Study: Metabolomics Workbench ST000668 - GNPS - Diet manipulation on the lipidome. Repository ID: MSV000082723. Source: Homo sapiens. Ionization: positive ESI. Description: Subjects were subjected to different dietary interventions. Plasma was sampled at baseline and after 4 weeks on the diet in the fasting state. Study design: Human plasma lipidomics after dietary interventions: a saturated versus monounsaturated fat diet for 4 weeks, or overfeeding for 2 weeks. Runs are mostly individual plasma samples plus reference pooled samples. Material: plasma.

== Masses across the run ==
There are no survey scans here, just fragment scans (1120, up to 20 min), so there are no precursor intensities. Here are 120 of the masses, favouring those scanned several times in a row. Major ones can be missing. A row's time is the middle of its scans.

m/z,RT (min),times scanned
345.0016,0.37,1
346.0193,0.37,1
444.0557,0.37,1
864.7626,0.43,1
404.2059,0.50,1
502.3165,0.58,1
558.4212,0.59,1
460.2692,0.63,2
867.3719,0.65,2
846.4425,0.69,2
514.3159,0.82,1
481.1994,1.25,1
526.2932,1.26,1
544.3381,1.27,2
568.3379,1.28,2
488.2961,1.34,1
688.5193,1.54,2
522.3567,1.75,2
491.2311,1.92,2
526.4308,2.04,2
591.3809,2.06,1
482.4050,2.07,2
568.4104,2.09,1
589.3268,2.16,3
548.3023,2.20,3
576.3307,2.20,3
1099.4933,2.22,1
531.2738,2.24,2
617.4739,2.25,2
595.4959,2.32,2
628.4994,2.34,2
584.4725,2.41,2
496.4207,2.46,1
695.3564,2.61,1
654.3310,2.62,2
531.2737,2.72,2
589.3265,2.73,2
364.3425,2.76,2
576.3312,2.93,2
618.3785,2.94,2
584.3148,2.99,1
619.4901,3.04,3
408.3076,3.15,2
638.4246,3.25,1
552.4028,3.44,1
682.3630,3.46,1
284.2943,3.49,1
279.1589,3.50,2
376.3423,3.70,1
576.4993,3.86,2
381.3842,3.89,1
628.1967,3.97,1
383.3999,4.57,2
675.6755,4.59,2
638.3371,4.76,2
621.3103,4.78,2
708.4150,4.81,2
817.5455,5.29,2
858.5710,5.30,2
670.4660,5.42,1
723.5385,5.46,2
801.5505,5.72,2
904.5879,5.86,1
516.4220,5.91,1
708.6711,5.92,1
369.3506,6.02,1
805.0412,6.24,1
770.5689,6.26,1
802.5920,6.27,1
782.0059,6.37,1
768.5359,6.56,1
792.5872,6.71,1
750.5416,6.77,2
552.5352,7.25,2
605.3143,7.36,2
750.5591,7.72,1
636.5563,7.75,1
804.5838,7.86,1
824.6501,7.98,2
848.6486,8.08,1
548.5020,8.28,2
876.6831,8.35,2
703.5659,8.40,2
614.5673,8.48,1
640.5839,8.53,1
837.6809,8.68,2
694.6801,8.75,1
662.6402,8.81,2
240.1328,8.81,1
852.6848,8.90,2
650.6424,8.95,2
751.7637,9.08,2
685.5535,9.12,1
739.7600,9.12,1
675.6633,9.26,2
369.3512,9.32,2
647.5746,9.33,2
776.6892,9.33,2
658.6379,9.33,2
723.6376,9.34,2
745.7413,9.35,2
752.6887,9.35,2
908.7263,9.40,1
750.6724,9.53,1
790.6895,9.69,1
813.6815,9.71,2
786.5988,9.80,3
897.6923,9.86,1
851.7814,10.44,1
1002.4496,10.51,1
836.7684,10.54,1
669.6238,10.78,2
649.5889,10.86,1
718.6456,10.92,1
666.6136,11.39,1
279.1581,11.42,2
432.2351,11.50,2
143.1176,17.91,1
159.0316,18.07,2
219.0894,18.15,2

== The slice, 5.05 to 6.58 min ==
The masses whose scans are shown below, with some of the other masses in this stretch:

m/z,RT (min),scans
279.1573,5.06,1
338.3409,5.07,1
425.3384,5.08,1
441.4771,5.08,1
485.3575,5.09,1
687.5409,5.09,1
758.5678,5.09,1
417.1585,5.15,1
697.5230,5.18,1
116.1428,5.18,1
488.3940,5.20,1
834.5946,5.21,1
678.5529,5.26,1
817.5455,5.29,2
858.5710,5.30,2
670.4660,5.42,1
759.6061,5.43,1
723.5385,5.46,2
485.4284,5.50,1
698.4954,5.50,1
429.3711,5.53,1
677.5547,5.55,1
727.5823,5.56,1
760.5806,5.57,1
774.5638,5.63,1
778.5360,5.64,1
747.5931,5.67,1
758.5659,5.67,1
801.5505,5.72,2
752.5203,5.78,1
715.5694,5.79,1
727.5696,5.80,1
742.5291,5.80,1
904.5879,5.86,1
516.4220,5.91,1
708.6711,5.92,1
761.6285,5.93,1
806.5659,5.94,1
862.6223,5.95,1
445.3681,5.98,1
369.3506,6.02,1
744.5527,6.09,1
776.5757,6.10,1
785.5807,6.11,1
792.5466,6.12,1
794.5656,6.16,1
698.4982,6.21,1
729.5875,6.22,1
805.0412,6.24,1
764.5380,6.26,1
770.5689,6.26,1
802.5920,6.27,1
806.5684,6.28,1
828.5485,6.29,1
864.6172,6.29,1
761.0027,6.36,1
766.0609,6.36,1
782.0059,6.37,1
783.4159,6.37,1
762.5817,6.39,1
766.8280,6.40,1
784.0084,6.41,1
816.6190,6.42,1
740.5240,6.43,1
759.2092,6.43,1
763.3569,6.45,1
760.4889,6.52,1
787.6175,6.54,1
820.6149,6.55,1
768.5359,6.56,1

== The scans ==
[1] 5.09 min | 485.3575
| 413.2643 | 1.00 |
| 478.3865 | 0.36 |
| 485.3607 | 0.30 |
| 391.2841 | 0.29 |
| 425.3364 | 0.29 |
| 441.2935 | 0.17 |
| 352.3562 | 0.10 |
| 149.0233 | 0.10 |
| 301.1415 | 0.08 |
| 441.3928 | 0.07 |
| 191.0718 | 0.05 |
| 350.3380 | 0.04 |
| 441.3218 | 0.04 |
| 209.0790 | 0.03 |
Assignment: Best ion formula, uncertain: C29H50NaO4+. This ion alone may not settle the call. Estimated probability 0.65.
Peaks: 149.0233 C8H5O3+; 301.1415 C16H22NaO4+; 391.2841 C24H39O4+ (C5H11Na lost); 413.2643 C24H38NaO4+ (C5H12 lost); 425.3364 C27H46NaO2+ (C2H4O2 lost); 485.3607 C29H50NaO4+ precursor

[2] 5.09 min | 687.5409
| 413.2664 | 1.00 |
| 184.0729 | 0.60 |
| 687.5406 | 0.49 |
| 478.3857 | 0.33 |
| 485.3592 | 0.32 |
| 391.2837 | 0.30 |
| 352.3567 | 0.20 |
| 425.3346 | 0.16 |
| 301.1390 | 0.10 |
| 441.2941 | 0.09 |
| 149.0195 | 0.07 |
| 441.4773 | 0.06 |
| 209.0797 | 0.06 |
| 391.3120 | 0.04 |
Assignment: sphingomyelin; SM 33:2;O2; C38H75N2O6P; [M+H]+. Sum composition; the individual chains are not resolved.
Peaks: 184.0729 C5H15NO4P+; 352.3567 C23H46NO+; 413.2664 C22H40NO4P+•; 441.4773 C28H61N2O+; 687.5406 C38H76N2O6P+ precursor

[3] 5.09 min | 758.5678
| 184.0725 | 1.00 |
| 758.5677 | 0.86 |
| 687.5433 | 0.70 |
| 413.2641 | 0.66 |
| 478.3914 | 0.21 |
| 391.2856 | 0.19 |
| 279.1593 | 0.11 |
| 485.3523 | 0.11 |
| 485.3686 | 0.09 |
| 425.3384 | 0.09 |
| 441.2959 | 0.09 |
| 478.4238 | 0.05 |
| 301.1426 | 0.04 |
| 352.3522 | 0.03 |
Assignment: Fragments are those of a phosphatidylcholine. Mass fits PC 34:2, C42H80NO8P, as [M+H]+. Sum composition; the individual chains are not resolved.
Peaks: 184.0725 C5H15NO4P+; 279.1593 C16H23O4+; 413.2641 C19H42O7P+; 425.3384 C22H50O5P+; 441.2959 C21H46O7P+; 478.4238 C30H56NO3+; 758.5677 C42H81NO8P+ precursor

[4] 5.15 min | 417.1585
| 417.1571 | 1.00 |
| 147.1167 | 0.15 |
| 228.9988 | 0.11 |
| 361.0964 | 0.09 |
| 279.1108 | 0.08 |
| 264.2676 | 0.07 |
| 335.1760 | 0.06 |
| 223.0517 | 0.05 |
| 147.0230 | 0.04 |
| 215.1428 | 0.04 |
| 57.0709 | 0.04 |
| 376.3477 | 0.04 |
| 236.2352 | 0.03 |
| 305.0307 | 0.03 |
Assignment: Ion C19H31O6P2+, likely [M+H]+ of C19H30O6P2; structure open. Estimated probability 0.93. Likely class: Benzene and substituted derivatives.
Peaks: 147.1167 C11H15+; 215.1428 C15H19O+; 223.0517 C11H12O3P+; 279.1108 C8H25O6P2+; 335.1760 C19H28O3P+ (H3O3P lost); 361.0964 C15H23O6P2+ (C4H8 lost); 417.1571 C19H31O6P2+ precursor
Possible structures for C19H30O6P2 [M+H]+ (probability): CC(C)(C)c1ccc(OP2OCC3(COP(O)OC3)CO2)c(C(C)(C)C)c1 0.59; other 0.41

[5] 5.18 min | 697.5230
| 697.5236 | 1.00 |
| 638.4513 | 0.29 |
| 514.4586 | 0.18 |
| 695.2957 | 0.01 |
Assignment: Lipid SM 32:1;O2 (C37H75N2O6P, [M+Na]+); chains and positions are not fixed. Estimated probability 0.95.
Peaks: 638.4513 C34H66NNaO6P+ (C3H9N lost); 697.5236 C37H75N2NaO6P+ precursor

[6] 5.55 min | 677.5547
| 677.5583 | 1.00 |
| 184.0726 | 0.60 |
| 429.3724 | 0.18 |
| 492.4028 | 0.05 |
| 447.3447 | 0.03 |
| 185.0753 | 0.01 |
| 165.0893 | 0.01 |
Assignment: Level 3: SM 32:0;O2 | C37H77N2O6P | [M+H]+. Sum composition; the individual chains are not resolved.
Peaks: 184.0726 C5H15NO4P+; 677.5583 C37H78N2O6P+ precursor

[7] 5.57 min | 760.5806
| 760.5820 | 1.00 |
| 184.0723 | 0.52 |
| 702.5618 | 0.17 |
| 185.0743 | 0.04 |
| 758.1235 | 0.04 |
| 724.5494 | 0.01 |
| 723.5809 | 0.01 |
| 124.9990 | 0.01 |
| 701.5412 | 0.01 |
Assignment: phosphatidylcholine; PC 34:1; C42H82NO8P; [M+H]+. Sum composition; the individual chains are not resolved.
Peaks: 184.0723 C5H15NO4P+; 760.5820 C42H83NO8P+ precursor

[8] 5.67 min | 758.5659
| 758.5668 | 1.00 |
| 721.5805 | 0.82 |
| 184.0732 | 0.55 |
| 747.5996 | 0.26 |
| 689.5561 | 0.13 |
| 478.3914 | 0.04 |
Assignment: phosphatidylcholine; PC 34:2; C42H80NO8P; [M+H]+.
Peaks: 184.0732 C5H15NO4P+; 758.5668 C42H81NO8P+ precursor

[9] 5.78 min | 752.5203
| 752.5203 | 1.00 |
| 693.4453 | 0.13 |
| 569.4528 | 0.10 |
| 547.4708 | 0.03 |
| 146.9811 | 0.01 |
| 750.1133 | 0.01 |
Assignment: Ion C40H76NNaO8P+, likely [M+Na]+ of C40H76NO8P; structure open. Estimated probability 0.98. Likely class: Glycerophospholipids.
Peaks: 146.9811 C2H5NaO4P+; 693.4453 C37H67NaO8P+ (C3H9N lost); 752.5203 C40H76NNaO8P+ precursor

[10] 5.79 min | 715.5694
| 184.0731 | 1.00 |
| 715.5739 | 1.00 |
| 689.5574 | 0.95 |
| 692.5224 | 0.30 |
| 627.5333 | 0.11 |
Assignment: Lipid: SM 35:2;O2 (C40H79N2O6P, [M+H]+).
Peaks: 184.0731 C5H15NO4P+; 689.5574 C38H78N2O6P+ (C2H2 lost); 715.5739 C40H80N2O6P+ precursor

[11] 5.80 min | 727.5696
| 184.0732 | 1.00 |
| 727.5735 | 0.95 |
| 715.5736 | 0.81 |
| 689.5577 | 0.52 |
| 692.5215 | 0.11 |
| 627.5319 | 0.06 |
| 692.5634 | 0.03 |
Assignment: Fragments are those of a sphingomyelin. Mass fits SM 36:3;O2, C41H79N2O6P, as [M+H]+.
Peaks: 184.0732 C5H15NO4P+; 689.5577 C38H78N2O6P+ (C3H2 lost); 727.5735 C41H80N2O6P+ precursor

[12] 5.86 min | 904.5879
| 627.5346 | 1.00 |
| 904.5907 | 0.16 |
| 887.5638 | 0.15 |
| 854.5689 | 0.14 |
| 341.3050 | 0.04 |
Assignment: Ion C47H87NO13P+, likely [M+NH4]+ of C47H83O13P; structure open. Estimated probability 0.99. Likely class: Glycerophospholipids.
Peaks: 341.3050 C21H41O3+; 627.5346 C41H71O4+; 854.5689 C43H85NO13P+ (C4H2 lost); 887.5638 C47H84O13P+ (NH3 lost); 904.5907 C47H87NO13P+ precursor

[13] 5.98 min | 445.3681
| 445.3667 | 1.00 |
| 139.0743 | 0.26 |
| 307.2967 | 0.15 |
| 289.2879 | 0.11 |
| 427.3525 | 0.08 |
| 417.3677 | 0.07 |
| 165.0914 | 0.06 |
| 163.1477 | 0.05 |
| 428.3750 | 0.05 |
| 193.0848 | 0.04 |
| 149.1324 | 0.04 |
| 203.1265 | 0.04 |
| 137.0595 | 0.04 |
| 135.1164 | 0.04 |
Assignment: Ion formula C29H49O3+; adduct and structure open. Estimated probability 0.99.
Peaks: 135.1164 C10H15+; 137.0595 C8H9O2+; 139.0743 C8H11O2+; 149.1324 C11H17+; 163.1477 C12H19+; 165.0914 C10H13O2+; 193.0848 C11H13O3+; 289.2879 C21H37+; 445.3667 C29H49O3+ precursor

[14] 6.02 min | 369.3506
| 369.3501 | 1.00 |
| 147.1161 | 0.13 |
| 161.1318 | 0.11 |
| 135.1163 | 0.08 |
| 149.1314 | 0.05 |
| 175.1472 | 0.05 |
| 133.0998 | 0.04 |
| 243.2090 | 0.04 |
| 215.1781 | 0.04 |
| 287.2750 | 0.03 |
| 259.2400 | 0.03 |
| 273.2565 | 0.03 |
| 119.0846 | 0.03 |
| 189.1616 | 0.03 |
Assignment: Ion formula C27H45+; adduct and structure open. Estimated probability 1.00. Likely class: Steroids and steroid derivatives.
Peaks: 119.0846 C9H11+; 135.1163 C10H15+; 147.1161 C11H15+; 149.1314 C11H17+; 161.1318 C12H17+; 175.1472 C13H19+; 215.1781 C16H23+; 243.2090 C18H27+; 273.2565 C20H33+ (C7H12 lost); 369.3501 C27H45+ precursor

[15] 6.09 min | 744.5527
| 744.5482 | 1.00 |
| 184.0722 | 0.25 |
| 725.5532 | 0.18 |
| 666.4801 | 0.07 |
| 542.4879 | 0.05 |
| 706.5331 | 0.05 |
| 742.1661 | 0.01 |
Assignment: Ion formula C41H79NO8P+; adduct and structure open. Estimated probability 0.92.
Peaks: 184.0722 C5H15NO4P+; 706.5331 C38H77NO8P+ (C3H2 lost); 744.5482 C41H79NO8P+ precursor

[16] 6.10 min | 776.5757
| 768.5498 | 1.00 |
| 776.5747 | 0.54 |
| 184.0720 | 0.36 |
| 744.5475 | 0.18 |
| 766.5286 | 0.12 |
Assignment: Best ion formula, uncertain: C42H83NO9P+. A better scan would help confirm this. Some main peaks are unassigned, so the spectrum may be mixed.

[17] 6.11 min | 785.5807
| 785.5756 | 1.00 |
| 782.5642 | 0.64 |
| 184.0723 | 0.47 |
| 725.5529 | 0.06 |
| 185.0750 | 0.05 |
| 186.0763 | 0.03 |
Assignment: Best ion formula, uncertain: C43H82N2O8P+. This ion alone may not settle the call.

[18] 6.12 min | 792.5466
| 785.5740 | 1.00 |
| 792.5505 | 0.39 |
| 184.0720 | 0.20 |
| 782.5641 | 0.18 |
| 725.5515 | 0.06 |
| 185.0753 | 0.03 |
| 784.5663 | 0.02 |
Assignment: Best ion formula, uncertain: C45H79NO8P+. A better scan would help confirm this. Some main peaks are unassigned, so the spectrum may be mixed.

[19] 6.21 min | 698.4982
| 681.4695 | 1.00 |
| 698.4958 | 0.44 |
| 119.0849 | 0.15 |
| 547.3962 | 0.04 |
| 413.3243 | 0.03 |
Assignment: Best ion formula, uncertain: C42H68NO7+. Estimated probability 0.58.
Peaks: 119.0849 C9H11+; 681.4695 C42H65O7+ (NH3 lost); 698.4958 C42H68NO7+ precursor

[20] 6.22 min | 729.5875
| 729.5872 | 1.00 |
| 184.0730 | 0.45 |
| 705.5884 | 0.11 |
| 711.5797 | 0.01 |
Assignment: Likely the lipid SM 36:2;O2 (C41H81N2O6P, [M+H]+). Estimated probability 0.85.
Peaks: 184.0730 C5H15NO4P+; 729.5872 C41H82N2O6P+ precursor

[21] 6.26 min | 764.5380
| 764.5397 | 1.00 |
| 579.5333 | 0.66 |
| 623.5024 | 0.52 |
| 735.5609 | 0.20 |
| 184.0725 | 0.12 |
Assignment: Fragments are those of a phosphatidylserine. Mass fits PS 34:0, C40H78NO10P, as [M+H]+. Sum composition; the individual chains are not resolved.
Peaks: 579.5333 C37H71O4+; 764.5397 C40H79NO10P+ precursor

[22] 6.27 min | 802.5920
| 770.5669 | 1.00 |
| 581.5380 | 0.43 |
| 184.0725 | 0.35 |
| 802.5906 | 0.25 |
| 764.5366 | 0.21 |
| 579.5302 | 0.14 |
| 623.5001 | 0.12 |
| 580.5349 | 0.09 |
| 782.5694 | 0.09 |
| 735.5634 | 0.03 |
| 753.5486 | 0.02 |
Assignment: Best ion formula, uncertain: C44H85NO9P+. Estimated probability 0.59.
Peaks: 184.0725 C5H15NO4P+; 770.5669 C43H81NO8P+ (CH4O lost); 802.5906 C44H85NO9P+ precursor

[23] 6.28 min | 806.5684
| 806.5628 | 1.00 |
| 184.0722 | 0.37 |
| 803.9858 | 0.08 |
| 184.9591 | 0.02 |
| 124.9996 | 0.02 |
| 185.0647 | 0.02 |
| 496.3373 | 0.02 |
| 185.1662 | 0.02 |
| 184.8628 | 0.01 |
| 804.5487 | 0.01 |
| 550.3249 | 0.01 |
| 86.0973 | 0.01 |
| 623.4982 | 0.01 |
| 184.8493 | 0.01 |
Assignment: Fragments are those of a phosphatidylcholine. Mass fits PC 38:6, C46H80NO8P, as [M+H]+.
Peaks: 124.9996 C2H6O4P+; 184.0722 C5H15NO4P+; 496.3373 C24H51NO7P+; 806.5628 C46H81NO8P+ precursor

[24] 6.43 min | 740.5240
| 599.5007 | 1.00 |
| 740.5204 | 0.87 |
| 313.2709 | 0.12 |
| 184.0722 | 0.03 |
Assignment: Ion formula C41H75NO8P+; adduct and structure open. Estimated probability 1.00. Likely class: Glycerophospholipids.
Peaks: 599.5007 C39H67O4+; 740.5204 C41H75NO8P+ precursor

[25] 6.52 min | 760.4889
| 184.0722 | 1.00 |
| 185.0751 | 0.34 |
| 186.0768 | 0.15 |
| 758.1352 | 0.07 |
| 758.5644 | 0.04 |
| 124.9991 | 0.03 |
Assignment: Ion formula C41H72NNaO8P+; adduct and structure open. Estimated probability 0.91.

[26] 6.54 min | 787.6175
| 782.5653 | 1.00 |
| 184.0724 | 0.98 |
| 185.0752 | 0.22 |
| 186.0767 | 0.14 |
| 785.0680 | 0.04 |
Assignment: Best ion formula, uncertain: C44H86N2O7P+. What was isolated is the M+2 isotope of that ion.

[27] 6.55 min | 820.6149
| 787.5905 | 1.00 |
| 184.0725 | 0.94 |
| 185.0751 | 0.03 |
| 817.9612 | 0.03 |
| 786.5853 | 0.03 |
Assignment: Lipid: PC O-40:6 (C48H86NO7P, [M+H]+).
Peaks: 184.0725 C5H15NO4P+; 787.5905 C47H82NO6P+•

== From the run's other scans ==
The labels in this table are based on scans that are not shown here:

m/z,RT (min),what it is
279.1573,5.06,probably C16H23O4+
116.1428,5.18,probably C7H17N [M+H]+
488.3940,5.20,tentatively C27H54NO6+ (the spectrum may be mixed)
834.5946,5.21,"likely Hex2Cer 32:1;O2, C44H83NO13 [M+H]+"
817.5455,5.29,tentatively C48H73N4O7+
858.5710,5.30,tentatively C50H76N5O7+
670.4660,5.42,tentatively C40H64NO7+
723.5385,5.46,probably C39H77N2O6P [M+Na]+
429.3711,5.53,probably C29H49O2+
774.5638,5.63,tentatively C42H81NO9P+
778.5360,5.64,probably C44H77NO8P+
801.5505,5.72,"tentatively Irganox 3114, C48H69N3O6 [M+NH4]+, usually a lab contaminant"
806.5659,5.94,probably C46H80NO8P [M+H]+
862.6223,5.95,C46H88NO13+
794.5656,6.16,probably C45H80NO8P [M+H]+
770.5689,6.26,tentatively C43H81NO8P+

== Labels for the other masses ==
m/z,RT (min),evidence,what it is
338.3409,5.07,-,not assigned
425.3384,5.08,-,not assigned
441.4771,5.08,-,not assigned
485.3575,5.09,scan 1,tentatively C29H50NaO4+
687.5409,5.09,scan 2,"SM 33:2;O2, C38H75N2O6P [M+H]+"
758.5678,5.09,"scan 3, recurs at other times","PC 34:2, C42H80NO8P [M+H]+ (perhaps background, or a peak's tail)"
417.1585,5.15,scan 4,probably C19H30O6P2 [M+H]+
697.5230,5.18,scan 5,"SM 32:1;O2, C37H75N2O6P [M+Na]+"
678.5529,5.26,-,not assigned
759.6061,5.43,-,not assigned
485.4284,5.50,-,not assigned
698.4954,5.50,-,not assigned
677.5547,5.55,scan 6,"SM 32:0;O2, C37H77N2O6P [M+H]+"
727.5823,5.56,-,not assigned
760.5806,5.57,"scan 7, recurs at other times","PC 34:1, C42H82NO8P [M+H]+ (perhaps background, or a peak's tail)"
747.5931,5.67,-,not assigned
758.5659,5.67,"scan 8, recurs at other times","PC 34:2, C42H80NO8P [M+H]+ (perhaps background, or a peak's tail)"
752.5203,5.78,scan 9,probably C40H76NO8P [M+Na]+
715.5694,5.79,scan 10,"SM 35:2;O2, C40H79N2O6P [M+H]+"
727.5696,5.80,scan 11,"SM 36:3;O2, C41H79N2O6P [M+H]+"
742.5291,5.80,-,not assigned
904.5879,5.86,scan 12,probably C47H83O13P [M+NH4]+
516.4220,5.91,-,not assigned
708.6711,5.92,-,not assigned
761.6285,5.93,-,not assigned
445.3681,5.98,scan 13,C29H49O3+
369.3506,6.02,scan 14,C27H45+
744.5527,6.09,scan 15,C41H79NO8P+
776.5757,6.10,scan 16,tentatively C42H83NO9P+ (the spectrum may be mixed)
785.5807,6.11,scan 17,tentatively C43H82N2O8P+
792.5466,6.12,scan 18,tentatively C45H79NO8P+ (the spectrum may be mixed)
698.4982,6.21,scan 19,tentatively C42H68NO7+
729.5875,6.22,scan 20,"likely SM 36:2;O2, C41H81N2O6P [M+H]+"
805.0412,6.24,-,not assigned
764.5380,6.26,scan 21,"PS 34:0, C40H78NO10P [M+H]+"
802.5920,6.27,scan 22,tentatively C44H85NO9P+
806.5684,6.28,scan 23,"PC 38:6, C46H80NO8P [M+H]+"
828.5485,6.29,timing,probably [M+Na]+ of the molecule that gives 806.5684 (PC 38:6)
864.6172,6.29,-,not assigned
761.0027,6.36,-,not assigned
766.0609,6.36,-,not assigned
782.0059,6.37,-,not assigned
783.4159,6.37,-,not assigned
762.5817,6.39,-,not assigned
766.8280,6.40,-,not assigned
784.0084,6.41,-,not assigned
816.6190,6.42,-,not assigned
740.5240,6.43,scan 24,C41H75NO8P+
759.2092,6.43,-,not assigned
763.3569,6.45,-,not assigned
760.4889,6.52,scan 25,C41H72NNaO8P+
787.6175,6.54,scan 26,perhaps an isotope peak of C44H86N2O7P+
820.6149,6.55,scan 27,"PC O-40:6, C48H86NO7P [M+H]+"
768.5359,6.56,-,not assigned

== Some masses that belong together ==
- At 6.28 min, 2 masses probably come from one molecule, PC 38:6 (C46H80NO8P): 806.5684 [M+H]+ and 828.5485 [M+Na]+.